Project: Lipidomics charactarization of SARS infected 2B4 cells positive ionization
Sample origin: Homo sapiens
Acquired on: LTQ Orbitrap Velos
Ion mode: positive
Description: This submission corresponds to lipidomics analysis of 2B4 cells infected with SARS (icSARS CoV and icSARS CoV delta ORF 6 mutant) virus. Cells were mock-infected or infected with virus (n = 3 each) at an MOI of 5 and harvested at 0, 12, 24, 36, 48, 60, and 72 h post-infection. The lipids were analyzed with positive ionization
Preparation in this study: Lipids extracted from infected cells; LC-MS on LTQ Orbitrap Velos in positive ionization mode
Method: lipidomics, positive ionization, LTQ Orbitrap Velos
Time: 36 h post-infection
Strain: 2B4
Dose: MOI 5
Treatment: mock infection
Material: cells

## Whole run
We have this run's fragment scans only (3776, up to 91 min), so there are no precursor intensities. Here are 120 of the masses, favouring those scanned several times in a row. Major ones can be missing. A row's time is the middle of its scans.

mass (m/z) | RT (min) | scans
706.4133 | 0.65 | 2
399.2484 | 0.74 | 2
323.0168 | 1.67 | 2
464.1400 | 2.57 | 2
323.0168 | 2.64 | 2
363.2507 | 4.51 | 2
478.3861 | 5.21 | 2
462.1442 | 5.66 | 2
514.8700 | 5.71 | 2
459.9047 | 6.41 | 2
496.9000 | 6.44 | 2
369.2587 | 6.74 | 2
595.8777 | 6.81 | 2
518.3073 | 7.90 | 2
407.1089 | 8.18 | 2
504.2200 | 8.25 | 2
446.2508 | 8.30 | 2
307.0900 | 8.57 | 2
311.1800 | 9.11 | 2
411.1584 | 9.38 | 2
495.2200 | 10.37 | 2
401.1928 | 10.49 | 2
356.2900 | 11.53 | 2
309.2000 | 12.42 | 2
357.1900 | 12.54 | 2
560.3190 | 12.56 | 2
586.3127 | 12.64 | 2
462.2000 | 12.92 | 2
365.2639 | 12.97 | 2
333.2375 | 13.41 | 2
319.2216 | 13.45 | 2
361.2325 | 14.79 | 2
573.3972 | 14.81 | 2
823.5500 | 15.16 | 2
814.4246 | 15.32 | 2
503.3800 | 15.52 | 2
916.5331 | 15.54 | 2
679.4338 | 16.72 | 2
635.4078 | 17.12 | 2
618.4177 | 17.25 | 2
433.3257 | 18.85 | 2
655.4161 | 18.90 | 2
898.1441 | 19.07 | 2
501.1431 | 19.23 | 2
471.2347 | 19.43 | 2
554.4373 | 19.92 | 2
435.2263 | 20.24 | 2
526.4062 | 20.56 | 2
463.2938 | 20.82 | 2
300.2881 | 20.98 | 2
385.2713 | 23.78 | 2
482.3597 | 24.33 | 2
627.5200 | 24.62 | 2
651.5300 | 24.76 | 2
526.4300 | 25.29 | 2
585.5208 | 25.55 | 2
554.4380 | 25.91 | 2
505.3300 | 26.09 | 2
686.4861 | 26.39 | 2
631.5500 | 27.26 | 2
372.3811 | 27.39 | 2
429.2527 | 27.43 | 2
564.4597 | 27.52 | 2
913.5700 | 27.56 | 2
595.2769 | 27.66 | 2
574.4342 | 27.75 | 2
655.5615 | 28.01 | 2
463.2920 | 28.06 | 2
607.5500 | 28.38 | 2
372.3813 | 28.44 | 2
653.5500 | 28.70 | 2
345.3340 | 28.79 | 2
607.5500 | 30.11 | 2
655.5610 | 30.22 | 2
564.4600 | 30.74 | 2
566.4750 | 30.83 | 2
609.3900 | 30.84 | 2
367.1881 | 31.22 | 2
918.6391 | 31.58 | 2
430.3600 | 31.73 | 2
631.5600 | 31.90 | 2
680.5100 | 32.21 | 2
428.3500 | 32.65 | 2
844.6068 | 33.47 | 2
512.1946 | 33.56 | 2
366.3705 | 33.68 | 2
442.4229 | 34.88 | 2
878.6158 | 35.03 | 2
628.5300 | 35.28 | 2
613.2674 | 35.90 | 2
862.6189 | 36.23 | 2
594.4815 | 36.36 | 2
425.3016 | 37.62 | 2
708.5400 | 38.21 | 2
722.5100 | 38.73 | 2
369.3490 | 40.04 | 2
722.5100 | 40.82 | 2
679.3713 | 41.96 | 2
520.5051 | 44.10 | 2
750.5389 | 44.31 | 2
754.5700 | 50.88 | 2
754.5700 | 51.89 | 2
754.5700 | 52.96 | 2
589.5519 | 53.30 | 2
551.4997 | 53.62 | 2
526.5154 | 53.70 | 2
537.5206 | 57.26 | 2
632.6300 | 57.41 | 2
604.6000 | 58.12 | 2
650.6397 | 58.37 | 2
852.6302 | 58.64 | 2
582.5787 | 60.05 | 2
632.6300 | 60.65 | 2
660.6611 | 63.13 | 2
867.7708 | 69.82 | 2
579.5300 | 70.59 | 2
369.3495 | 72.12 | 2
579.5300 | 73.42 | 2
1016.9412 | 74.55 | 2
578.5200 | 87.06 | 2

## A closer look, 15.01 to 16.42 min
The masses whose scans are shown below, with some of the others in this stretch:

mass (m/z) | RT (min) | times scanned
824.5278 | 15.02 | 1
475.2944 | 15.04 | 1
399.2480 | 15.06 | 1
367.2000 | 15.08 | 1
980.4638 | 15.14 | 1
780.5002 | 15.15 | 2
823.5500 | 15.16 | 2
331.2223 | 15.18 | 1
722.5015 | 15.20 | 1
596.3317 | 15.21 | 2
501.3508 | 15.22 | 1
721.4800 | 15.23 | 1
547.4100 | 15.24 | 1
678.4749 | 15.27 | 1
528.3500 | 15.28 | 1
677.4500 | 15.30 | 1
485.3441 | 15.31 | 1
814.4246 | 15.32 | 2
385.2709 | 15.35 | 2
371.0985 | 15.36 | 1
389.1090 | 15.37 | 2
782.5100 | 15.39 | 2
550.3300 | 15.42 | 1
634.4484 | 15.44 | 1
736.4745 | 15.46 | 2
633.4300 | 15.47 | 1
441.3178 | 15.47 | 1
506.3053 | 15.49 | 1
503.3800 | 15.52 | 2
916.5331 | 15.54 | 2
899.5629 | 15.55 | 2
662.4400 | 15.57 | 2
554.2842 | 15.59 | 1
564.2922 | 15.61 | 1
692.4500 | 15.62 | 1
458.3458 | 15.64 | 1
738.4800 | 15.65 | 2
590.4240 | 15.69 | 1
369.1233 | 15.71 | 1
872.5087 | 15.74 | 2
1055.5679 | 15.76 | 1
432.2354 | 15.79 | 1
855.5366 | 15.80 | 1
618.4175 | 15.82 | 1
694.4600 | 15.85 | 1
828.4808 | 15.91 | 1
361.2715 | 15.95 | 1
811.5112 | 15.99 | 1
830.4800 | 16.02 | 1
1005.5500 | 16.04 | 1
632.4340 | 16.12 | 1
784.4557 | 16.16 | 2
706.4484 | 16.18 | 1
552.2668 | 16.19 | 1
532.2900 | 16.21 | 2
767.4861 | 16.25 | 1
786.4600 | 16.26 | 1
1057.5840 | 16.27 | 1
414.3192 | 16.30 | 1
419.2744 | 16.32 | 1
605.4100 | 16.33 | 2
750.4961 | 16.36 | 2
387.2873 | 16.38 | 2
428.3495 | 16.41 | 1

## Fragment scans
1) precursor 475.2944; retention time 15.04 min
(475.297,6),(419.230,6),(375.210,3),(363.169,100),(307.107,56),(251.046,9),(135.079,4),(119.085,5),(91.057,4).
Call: Likely formula C28H43O4P ([M+H]+, ion C28H44O4P+). Confidence 0.97. Likely class: Organic phosphoric acids and derivatives.
Peak assignments: 119.085 = C9H11+; 135.079 = C9H11O+; 251.046 = C12H12O4P+; 307.107 = C16H20O4P+; 363.169 = C20H28O4P+; 475.297 = C28H44O4P+ (precursor)
Structure candidates for C28H43O4P [M+H]+, most likely first: bis(2,4-ditert-butylphenyl) hydrogen phosphate, CC(C)(C)c1ccc(OP(=O)(O)Oc2ccc(C(C)(C)C)cc2C(C)(C)C)c(C(C)(C)C)c1, p=35%; other, p=65%

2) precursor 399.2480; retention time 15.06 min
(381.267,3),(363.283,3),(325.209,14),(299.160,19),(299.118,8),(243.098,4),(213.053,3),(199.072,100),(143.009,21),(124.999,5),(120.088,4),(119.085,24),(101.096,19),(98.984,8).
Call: Level 3: C18H39O7P | [M+H]+ | Tri(butoxyethyl)phosphate or isomer | CCCCOCCOP(=O)(OCCOCCCC)OCCOCCCC.
Peak assignments: 98.984 = H4O4P+; 101.096 = C6H13O+; 124.999 = C2H6O4P+; 143.009 = C2H8O5P+; 199.072 = C6H16O5P+; 243.098 = C8H20O6P+; 299.160 = C12H28O6P+

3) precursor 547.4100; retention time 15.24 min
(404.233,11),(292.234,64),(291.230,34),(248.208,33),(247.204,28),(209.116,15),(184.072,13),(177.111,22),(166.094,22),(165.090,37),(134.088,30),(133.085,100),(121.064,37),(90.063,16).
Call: Small ions: 133.085 C6H13O3+, 121.064 C8H9O+. Candidate ion formulas, none certain: C29H59N2O5S+, score 0.10.

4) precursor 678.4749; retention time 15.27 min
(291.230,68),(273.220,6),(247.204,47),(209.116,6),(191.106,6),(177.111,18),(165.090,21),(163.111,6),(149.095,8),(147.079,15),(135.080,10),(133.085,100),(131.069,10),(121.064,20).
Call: Tentatively CCCCCCCCCc1ccc(OCCOCCOCCOCCOCCOCCOCCOCCOCCOCCO)cc1 or a related isomer (C35H64O11, [M+NH4]+). Confidence 0.53. Likely class: Phenol ethers.
Peak assignments: 121.064 = C8H9O+; 131.069 = C6H11O3+; 133.085 = C6H13O3+; 135.080 = C9H11O+; 147.079 = C10H11O+; 149.095 = C10H13O+; 163.111 = C11H15O+; 165.090 = C10H13O2+; 177.111 = C8H17O4+; 191.106 = C12H15O2+; 209.116 = C12H17O3+; 247.204 = C17H27O+; 273.220 = C19H29O+; 291.230 = C19H31O2+
Structure candidates for C35H64O11 [M+NH4]+, most likely first: CCCCCCCCCc1ccc(OCCOCCOCCOCCOCCOCCOCCOCCOCCOCCO)cc1, p=34%; CC(C)CC(C)CC(C)c1ccc(OCCOCCOCCOCCOCCOCCOCCOCCOCCOCCO)cc1, p=6%; CCC(C)CCC(CC)c1ccc(OCCOCCOCCOCCOCCOCCOCCOCCOCCOCCO)cc1, p=6%; CCCCCCC(C)(C)c1ccc(OCCOCCOCCOCCOCCOCCOCCOCCOCCOCCO)cc1, p=4%; CC(C)CCCCCCc1ccc(OCCOCCOCCOCCOCCOCCOCCOCCOCCOCCO)cc1, p=3%; other, p=47%

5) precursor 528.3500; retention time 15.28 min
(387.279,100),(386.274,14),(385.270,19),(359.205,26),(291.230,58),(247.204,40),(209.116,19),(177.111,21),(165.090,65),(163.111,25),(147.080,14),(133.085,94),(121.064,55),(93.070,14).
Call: Best ion formula, uncertain: C28H50NO8+. This spectrum alone may not be enough to confirm it. Confidence 0.56.
Peak assignments: 93.070 = C7H9+; 121.064 = C8H9O+; 147.080 = C10H11O+; 163.111 = C11H15O+; 165.090 = C10H13O2+; 209.116 = C12H17O3+; 247.204 = C17H27O+; 291.230 = C19H31O2+; 359.205 = C18H31O7+

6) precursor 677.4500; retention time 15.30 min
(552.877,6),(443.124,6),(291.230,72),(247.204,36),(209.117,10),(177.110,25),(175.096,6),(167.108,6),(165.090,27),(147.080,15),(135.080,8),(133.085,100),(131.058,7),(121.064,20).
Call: Small ions: 135.080 C9H11O+, 133.085 C6H13O3+, 121.064 C8H9O+.

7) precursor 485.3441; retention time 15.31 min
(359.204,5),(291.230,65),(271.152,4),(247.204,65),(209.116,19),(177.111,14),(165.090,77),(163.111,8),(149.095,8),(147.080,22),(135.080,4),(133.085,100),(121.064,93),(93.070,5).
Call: Likely formula C27H48O7 ([M+H]+, ion C27H49O7+). Confidence 0.98.
Peak assignments: 93.070 = C7H9+; 121.064 = C8H9O+; 135.080 = C9H11O+; 147.080 = C10H11O+; 149.095 = C10H13O+; 163.111 = C11H15O+; 165.090 = C10H13O2+; 209.116 = C12H17O3+; 247.204 = C17H27O+; 291.230 = C19H31O2+; 359.204 = C18H31O7+
Structure candidates for C27H48O7 [M+H]+, most likely first: CCCCCCCCCc1ccc(OCCOCCOCCOCCOCCOCCO)cc1, p=44%; CCCCCCC(C)(C)c1ccc(OCCOCCOCCOCCOCCOCCO)cc1, p=11%; CCCCCCCCCc1ccccc1OCCOCCOCCOCCOCCOCCO, p=9%; CCC(C)CCC(CC)c1ccc(OCCOCCOCCOCCOCCOCCO)cc1, p=5%; other, p=31%

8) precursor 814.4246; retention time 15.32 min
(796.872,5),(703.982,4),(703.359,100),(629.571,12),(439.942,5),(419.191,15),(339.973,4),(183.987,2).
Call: Tentatively CC(C)(c1ccc(O)cc1)c1ccc(OCC(O)COc2ccc(C(C)(C)c3ccc(OCC(O)COc4ccc(C(C)(C)c5ccc(O)cc5)cc4)cc3)cc2)cc1 (C51H56O8, [M+NH4]+). Confidence 0.67. Likely class: Benzene and substituted derivatives. A better scan would help confirm this.
Peak assignments: 419.191 = C22H29NO7+•; 703.359 = C45H51O7+
Structure candidates for C51H56O8 [M+NH4]+, most likely first: CC(C)(c1ccc(O)cc1)c1ccc(OCC(O)COc2ccc(C(C)(C)c3ccc(OCC(O)COc4ccc(C(C)(C)c5ccc(O)cc5)cc4)cc3)cc2)cc1, p=67%; other, p=33%

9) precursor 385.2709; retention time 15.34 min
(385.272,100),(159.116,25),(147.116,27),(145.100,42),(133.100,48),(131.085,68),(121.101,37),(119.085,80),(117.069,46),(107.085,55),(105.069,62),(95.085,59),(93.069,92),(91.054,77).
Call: The ion is C25H37O3+. Confidence 1.00.
Peak assignments: 91.054 = C7H7+; 93.069 = C7H9+; 95.085 = C7H11+; 105.069 = C8H9+; 107.085 = C8H11+; 117.069 = C9H9+; 119.085 = C9H11+; 121.101 = C9H13+; 131.085 = C10H11+; 133.100 = C10H13+; 145.100 = C11H13+; 147.116 = C11H15+; 159.116 = C12H15+; 385.272 = C25H37O3+ (precursor)

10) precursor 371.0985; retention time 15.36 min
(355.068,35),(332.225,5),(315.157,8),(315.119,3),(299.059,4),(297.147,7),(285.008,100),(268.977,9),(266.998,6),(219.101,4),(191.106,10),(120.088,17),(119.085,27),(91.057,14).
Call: Likely siloxane background ion. A better scan would help confirm this. Confidence 0.93.

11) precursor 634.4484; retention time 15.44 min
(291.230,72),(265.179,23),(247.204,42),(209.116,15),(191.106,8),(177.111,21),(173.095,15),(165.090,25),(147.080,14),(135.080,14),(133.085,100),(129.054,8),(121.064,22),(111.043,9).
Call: Tentatively Nonoxynol-9, CCCCCCCCCc1ccc(OCCOCCOCCOCCOCCOCCOCCOCCOCCO)cc1 (C33H60O10, [M+NH4]+). Confidence 0.64. Likely class: Phenol ethers.
Peak assignments: 111.043 = C6H7O2+; 121.064 = C8H9O+; 129.054 = C6H9O3+; 133.085 = C6H13O3+; 135.080 = C9H11O+; 147.080 = C10H11O+; 165.090 = C10H13O2+; 173.095 = C12H13O+; 177.111 = C8H17O4+; 191.106 = C12H15O2+; 209.116 = C12H17O3+; 247.204 = C17H27O+; 265.179 = C16H25O3+; 291.230 = C19H31O2+
Structure candidates for C33H60O10 [M+NH4]+, most likely first: Nonoxynol-9, CCCCCCCCCc1ccc(OCCOCCOCCOCCOCCOCCOCCOCCOCCO)cc1, p=64%; CCC(C)CC(C)(CC)c1ccc(OCCOCCOCCOCCOCCOCCOCCOCCOCCO)cc1, p=6%; CCC(C)CCC(CC)c1ccc(OCCOCCOCCOCCOCCOCCOCCOCCOCCO)cc1, p=5%; CCCCCCC(C)(C)c1ccc(OCCOCCOCCOCCOCCOCCOCCOCCOCCO)cc1, p=4%; other, p=21%

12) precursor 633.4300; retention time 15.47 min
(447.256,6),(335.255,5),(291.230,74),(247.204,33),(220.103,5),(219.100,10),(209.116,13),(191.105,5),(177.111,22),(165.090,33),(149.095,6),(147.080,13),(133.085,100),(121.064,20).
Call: Best ion formula, uncertain: C32H61N2O10+. Confidence 0.57.
Peak assignments: 121.064 = C8H9O+; 133.085 = C6H13O3+; 147.080 = C10H11O+; 149.095 = C10H13O+; 165.090 = C10H13O2+; 177.111 = C8H17O4+; 191.105 = C12H15O2+; 209.116 = C12H17O3+; 219.100 = C13H15O3+; 247.204 = C17H27O+; 291.230 = C19H31O2+; 335.255 = C21H35O3+; 447.256 = C22H39O9+
Structure candidates for C32H57NO10 [M+NH4]+, most likely first: CCCCCCCCCc1ccc(OCCOCCOCCOCCOCCOCCOCCOCCOC(N)=O)cc1 (in silico), p=18%; other, p=82%

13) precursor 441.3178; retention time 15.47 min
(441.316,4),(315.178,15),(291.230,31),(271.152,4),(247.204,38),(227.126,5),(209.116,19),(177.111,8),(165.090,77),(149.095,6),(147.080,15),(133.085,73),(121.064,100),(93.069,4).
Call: Tentatively CCCCCCCCCc1ccc(OCCOCCOCCOCCOCCO)cc1 or a related isomer (C25H44O6, [M+H]+). Confidence 0.52. Likely class: Phenol ethers.
Peak assignments: 93.069 = C7H9+; 121.064 = C8H9O+; 147.080 = C10H11O+; 149.095 = C10H13O+; 165.090 = C10H13O2+; 209.116 = C12H17O3+; 227.126 = C12H19O4+; 247.204 = C17H27O+; 271.152 = C14H23O5+; 291.230 = C19H31O2+; 315.178 = C16H27O6+; 441.316 = C25H45O6+ (precursor)
Structure candidates for C25H44O6 [M+H]+, most likely first: CCCCCCCCCc1ccc(OCCOCCOCCOCCOCCO)cc1, p=12%; CCCCCCC(C)(C)c1ccc(OCCOCCOCCOCCOCCO)cc1, p=9%; CCC(C)CCC(CC)c1ccc(OCCOCCOCCOCCOCCO)cc1, p=4%; other, p=75%

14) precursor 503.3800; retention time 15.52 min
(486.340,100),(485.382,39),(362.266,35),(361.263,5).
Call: Best ion formula, uncertain: C30H51N2O4+. A better scan would help confirm this. Much of the strong signal is not assigned to this ion.

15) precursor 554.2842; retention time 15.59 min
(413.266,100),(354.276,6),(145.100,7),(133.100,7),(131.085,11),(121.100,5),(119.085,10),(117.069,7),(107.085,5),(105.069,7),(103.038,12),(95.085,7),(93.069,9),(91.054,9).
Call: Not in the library, but it fragments like LPE 22:6 offset by +27.9949 = +CO. That gives C28H44NO8P ([M+H]+). The formula is firmer than the structure.
Peak assignments: 91.054 = C7H7+; 93.069 = C7H9+; 95.085 = C7H11+; 105.069 = C8H9+; 107.085 = C8H11+; 117.069 = C9H9+; 119.085 = C9H11+; 121.100 = C9H13+; 131.085 = C10H11+; 133.100 = C10H13+; 145.100 = C11H13+; 413.266 = C26H37O4+

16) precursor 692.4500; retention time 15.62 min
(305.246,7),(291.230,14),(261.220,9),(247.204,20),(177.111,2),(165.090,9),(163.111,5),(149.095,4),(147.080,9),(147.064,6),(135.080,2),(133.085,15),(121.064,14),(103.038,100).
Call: Small ions: 147.064 C6H11O4+, 133.085 C6H13O3+, 121.064 C8H9O+, 103.038 C4H7O3+. Candidate ion formulas, none certain: C42H62NO7+, score 0.09.

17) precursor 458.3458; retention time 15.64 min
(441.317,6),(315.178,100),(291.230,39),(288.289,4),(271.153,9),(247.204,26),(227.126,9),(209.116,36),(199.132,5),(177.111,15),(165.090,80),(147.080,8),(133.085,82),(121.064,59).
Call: Tentatively CCCCCCC(C)(C)c1ccc(OCCOCCOCCOCCOCCO)cc1 or a related isomer (C25H44O6, [M+NH4]+). Confidence 0.52. Likely class: Benzene and substituted derivatives.
Peak assignments: 121.064 = C8H9O+; 147.080 = C10H11O+; 165.090 = C10H13O2+; 199.132 = C11H19O3+; 209.116 = C12H17O3+; 227.126 = C12H19O4+; 247.204 = C17H27O+; 271.153 = C14H23O5+; 288.289 = C17H38NO2+; 315.178 = C16H27O6+; 441.317 = C25H45O6+ loss of NH3
Structure candidates for C25H44O6 [M+NH4]+, most likely first: CCCCCCC(C)(C)c1ccc(OCCOCCOCCOCCOCCO)cc1, p=26%; CCCCCCCCCc1ccc(OCCOCCOCCOCCOCCO)cc1, p=11%; CCCCCC(C)(CC)c1ccc(OCCOCCOCCOCCOCCO)cc1, p=4%; CCC(C)CCC(CC)c1ccc(OCCOCCOCCOCCOCCO)cc1, p=4%; other, p=55%

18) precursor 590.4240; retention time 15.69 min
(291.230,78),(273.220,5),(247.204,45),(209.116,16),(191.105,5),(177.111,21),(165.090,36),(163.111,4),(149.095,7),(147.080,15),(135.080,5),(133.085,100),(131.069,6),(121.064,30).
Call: Tentatively CCCCCCCCCc1ccc(OCCOCCOCCOCCOCCOCCOCCOCCO)cc1 or a related isomer (C31H56O9, [M+NH4]+). Confidence 0.52.
Peak assignments: 121.064 = C8H9O+; 131.069 = C6H11O3+; 135.080 = C9H11O+; 147.080 = C10H11O+; 149.095 = C10H13O+; 163.111 = C11H15O+; 165.090 = C10H13O2+; 191.105 = C12H15O2+; 209.116 = C12H17O3+; 247.204 = C17H27O+; 273.220 = C19H29O+; 291.230 = C19H31O2+
Structure candidates for C31H56O9 [M+NH4]+, most likely first: CCCCCCCCCc1ccc(OCCOCCOCCOCCOCCOCCOCCOCCO)cc1, p=26%; CCCCCCC(C)(C)c1ccc(OCCOCCOCCOCCOCCOCCOCCOCCO)cc1, p=6%; CCC(C)CCC(CC)c1ccc(OCCOCCOCCOCCOCCOCCOCCOCCO)cc1, p=4%; CCCCC(CCCC)c1ccc(OCCOCCOCCOCCOCCOCCOCCOCCO)cc1, p=4%; CCCCCC(C)(CC)c1ccc(OCCOCCOCCOCCOCCOCCOCCOCCO)cc1, p=3%; other, p=57%

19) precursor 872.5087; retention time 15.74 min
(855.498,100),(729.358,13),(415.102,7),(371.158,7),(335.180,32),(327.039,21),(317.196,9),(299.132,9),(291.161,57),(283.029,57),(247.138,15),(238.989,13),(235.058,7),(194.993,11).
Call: Best ion formula, uncertain: C48H74NO13+. A better scan would help confirm this.

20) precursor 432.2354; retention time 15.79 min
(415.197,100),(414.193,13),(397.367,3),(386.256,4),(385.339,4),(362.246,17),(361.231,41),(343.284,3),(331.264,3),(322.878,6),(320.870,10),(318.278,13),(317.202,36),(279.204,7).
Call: Best ion formula, uncertain: C24H34NO6+. A better scan would help confirm this.

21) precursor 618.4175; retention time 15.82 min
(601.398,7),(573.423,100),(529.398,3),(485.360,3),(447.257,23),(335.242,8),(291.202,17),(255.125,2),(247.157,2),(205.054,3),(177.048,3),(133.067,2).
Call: Best ion formula, uncertain: C32H60NO10+. A better scan would help confirm this.

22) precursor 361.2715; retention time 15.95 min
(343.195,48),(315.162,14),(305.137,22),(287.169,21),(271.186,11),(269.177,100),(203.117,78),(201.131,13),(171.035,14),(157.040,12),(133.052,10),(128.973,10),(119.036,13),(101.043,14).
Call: Best ion formula, uncertain: C23H37O3+. Much of the strong signal is not assigned to this ion.

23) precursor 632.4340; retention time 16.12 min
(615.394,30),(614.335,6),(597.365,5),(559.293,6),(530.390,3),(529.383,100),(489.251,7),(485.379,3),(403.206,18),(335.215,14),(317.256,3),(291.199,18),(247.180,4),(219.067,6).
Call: Best ion formula, uncertain: C33H62NO10+. A better scan would help confirm this.

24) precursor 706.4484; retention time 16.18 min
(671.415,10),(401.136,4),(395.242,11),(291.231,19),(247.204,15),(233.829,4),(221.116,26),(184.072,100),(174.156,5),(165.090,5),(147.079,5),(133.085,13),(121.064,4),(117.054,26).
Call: Candidate ion formulas, none certain: C39H64NO10+, score 0.59. Assuming C39H64NO10+: fragment formulas: 395.242 C22H35O6+, 291.231 C19H31O2+, 247.204 C17H27O+, 221.116 C13H17O3+, 165.090 C10H13O2+, 147.079 C10H11O+, 121.064 C8H9O+, 117.054 C5H9O3+.

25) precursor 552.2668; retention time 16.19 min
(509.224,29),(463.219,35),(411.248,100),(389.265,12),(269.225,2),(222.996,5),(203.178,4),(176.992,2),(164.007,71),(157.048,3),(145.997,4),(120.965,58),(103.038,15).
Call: Likely formula C26H44NO8P ([M+Na]+, ion C26H44NNaO8P+). Confidence 0.98.
Peak assignments: 103.038 = C4H7O3+; 164.007 = C2H8NNaO4P+; 222.996 = C4H9NaO7P+; 411.248 = C24H36NaO4+; 463.219 = C23H37NaO6P+ loss of C3H7NO2; 509.224 = C24H39NaO8P+ loss of C2H5N
Structure candidates for C26H44NO8P [M+Na]+, most likely first: CCCCCC=CCC=CCC=CCC=CCCCC(=O)OC(COC=O)COP(=O)(O)OCCN (in silico), p=14%; CCCCCC=CCC=CCC=CCC=CCCCC(=O)OCC(COP(=O)(O)OCCN)OC=O (in silico), p=6%; other, p=80%

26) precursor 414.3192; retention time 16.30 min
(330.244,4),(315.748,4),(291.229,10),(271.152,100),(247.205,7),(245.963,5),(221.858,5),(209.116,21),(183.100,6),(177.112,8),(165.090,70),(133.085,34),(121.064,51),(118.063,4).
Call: Likely formula C23H40O5 ([M+NH4]+, ion C23H44NO5+). Confidence 0.95.
Peak assignments: 121.064 = C8H9O+; 165.090 = C10H13O2+; 183.100 = C10H15O3+; 209.116 = C12H17O3+; 271.152 = C14H23O5+

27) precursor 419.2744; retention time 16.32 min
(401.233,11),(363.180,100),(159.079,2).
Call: Appears at about the same time as scan 26, and together they fit one molecule, C23H40O5, as [M+NH4]+ there and [M+Na]+ here. That would make the ion C23H40NaO5+.

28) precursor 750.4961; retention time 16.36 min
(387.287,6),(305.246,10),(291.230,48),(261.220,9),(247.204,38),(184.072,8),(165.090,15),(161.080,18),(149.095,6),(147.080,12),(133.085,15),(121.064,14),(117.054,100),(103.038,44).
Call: Likely CCCCCCCCCc1ccc(OCCOCCOCCOCCOCCOCCOCCOCCOCCOCCOCC(=O)OC)cc1 (C38H68O13, [M+NH4]+). Confidence 0.72. Likely class: Phenol ethers.
Peak assignments: 103.038 = C4H7O3+ (piece *COCC(=O)OC); 117.054 = C5H9O3+ (piece *CCOCC(=O)OC); 121.064 = C8H9O+; 133.085 = C6H13O3+; 147.080 = C10H11O+; 149.095 = C10H13O+; 161.080 = C7H13O4+ (piece *CCOCCOCC(=O)OC); 165.090 = C10H13O2+; 247.204 = C17H27O+ (piece *CCOc1ccc(CCCCCCCCC)cc1); 261.220 = C18H29O+; 291.230 = C19H31O2+ (piece *CCOCCOc1ccc(CCCCCCCCC)cc1); 305.246 = C20H33O2+; 387.287 = C25H39O3+
Structure candidates for C38H68O13 [M+NH4]+, most likely first: CCCCCCCCCc1ccc(OCCOCCOCCOCCOCCOCCOCCOCCOCCOCCOCC(=O)OC)cc1, p=72%; CCCCCCCCCc1ccc(OCCOCCOCCOCCOCCOCCOCCOCCOCCOCCOCCC(=O)O)cc1, p=5%; other, p=23%

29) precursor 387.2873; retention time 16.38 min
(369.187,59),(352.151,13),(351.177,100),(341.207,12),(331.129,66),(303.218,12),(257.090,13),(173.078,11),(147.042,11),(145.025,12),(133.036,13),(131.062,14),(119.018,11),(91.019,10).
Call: The ion is C25H39O3+. A better scan would help confirm this. Much of the strong signal is not assigned to this ion.

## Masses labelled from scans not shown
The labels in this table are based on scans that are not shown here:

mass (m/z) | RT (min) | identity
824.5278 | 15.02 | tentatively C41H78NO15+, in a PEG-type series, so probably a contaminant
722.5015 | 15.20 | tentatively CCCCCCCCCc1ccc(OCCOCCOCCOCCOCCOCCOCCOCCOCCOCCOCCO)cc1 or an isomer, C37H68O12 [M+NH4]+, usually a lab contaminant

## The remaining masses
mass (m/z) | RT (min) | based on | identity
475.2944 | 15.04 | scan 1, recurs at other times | probably C28H43O4P [M+H]+ (perhaps background, or a peak's tail)
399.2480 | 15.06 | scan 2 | tentatively Tri(butoxyethyl)phosphate or an isomer, C18H39O7P [M+H]+, usually a lab contaminant
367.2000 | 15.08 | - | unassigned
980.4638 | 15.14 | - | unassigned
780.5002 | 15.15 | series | likely an ethoxylated polymer, in a series 44.026 Da apart in neutral mass
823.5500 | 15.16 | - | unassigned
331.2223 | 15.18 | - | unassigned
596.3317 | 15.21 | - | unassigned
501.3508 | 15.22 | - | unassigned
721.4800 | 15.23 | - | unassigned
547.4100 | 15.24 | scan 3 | unassigned
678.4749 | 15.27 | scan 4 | tentatively CCCCCCCCCc1ccc(OCCOCCOCCOCCOCCOCCOCCOCCOCCOCCO)cc1 or an isomer, C35H64O11 [M+NH4]+, usually a lab contaminant
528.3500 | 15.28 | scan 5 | tentatively C28H50NO8+
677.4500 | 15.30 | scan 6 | unassigned
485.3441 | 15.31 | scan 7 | probably C27H48O7 [M+H]+
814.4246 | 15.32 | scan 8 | tentatively CC(C)(c1ccc(O)cc1)c1ccc(OCC(O)COc2ccc(C(C)(C)c3ccc(OCC(O)COc4ccc(C(C)(C)c5ccc(O)cc5)cc4)cc3)cc2)cc1, C51H56O8 [M+NH4]+, usually a lab contaminant
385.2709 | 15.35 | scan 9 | C25H37O3+
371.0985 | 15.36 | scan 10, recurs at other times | probably a siloxane background ion (perhaps background, or a peak's tail)
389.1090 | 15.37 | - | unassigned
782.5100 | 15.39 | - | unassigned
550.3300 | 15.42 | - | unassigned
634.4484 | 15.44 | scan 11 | tentatively Nonoxynol-9, C33H60O10 [M+NH4]+, usually a lab contaminant
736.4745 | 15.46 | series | likely an ethoxylated polymer, in a series 44.026 Da apart in neutral mass
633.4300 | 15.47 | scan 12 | tentatively C32H61N2O10+
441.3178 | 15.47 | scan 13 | tentatively CCCCCCCCCc1ccc(OCCOCCOCCOCCOCCO)cc1 or an isomer, C25H44O6 [M+H]+, usually a lab contaminant
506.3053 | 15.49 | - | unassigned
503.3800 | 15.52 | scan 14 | tentatively C30H51N2O4+ (the spectrum may be mixed)
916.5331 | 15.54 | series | likely an ethoxylated polymer, in a series 44.026 Da apart in neutral mass
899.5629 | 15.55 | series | likely an ethoxylated polymer, in a series 44.026 Da apart in neutral mass
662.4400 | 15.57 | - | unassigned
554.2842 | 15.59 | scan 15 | probably C28H44NO8P [M+H]+
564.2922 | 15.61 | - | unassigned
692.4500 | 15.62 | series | likely an ethoxylated polymer, in a series 44.026 Da apart in neutral mass
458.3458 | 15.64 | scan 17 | tentatively CCCCCCC(C)(C)c1ccc(OCCOCCOCCOCCOCCO)cc1 or an isomer, C25H44O6 [M+NH4]+, usually a lab contaminant
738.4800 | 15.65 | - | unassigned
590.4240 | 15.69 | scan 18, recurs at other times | tentatively CCCCCCCCCc1ccc(OCCOCCOCCOCCOCCOCCOCCOCCO)cc1 or an isomer, C31H56O9 [M+NH4]+, usually a lab contaminant (perhaps background, or a peak's tail)
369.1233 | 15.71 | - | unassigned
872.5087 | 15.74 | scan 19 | tentatively C48H74NO13+, in a PEG-type series, so probably a contaminant
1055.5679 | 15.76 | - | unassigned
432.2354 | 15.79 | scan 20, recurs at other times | tentatively C24H34NO6+ (perhaps background, or a peak's tail)
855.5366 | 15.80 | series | likely an ethoxylated polymer, in a series 44.026 Da apart in neutral mass
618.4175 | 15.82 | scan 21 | tentatively C32H60NO10+
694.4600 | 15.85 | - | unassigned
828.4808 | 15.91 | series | likely an ethoxylated polymer, in a series 44.026 Da apart in neutral mass
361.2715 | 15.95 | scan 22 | tentatively C23H37O3+ (the spectrum may be mixed)
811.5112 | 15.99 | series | likely an ethoxylated polymer, in a series 44.026 Da apart in neutral mass
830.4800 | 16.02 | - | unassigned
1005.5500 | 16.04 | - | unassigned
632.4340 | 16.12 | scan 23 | tentatively C33H62NO10+
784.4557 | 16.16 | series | likely an ethoxylated polymer, in a series 44.026 Da apart in neutral mass
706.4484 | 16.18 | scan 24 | unassigned
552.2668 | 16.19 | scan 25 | probably C26H44NO8P [M+Na]+
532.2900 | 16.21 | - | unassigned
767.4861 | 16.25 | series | likely an ethoxylated polymer, in a series 44.026 Da apart in neutral mass
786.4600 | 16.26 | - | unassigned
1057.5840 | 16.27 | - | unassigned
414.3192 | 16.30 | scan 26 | probably C23H40O5 [M+NH4]+
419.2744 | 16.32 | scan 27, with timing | probably [M+Na]+ of the molecule that gives 414.3192 (C23H40O5)
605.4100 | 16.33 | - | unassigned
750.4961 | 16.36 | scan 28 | likely CCCCCCCCCc1ccc(OCCOCCOCCOCCOCCOCCOCCOCCOCCOCCOCC(=O)OC)cc1, C38H68O13 [M+NH4]+, usually a lab contaminant
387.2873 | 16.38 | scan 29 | probably C25H39O3+ (the spectrum may be mixed)
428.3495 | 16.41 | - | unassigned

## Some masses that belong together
- At 16.30 min, 2 masses probably come from one molecule, C23H40O5: 414.3192 [M+NH4]+ and 419.2744 [M+Na]+.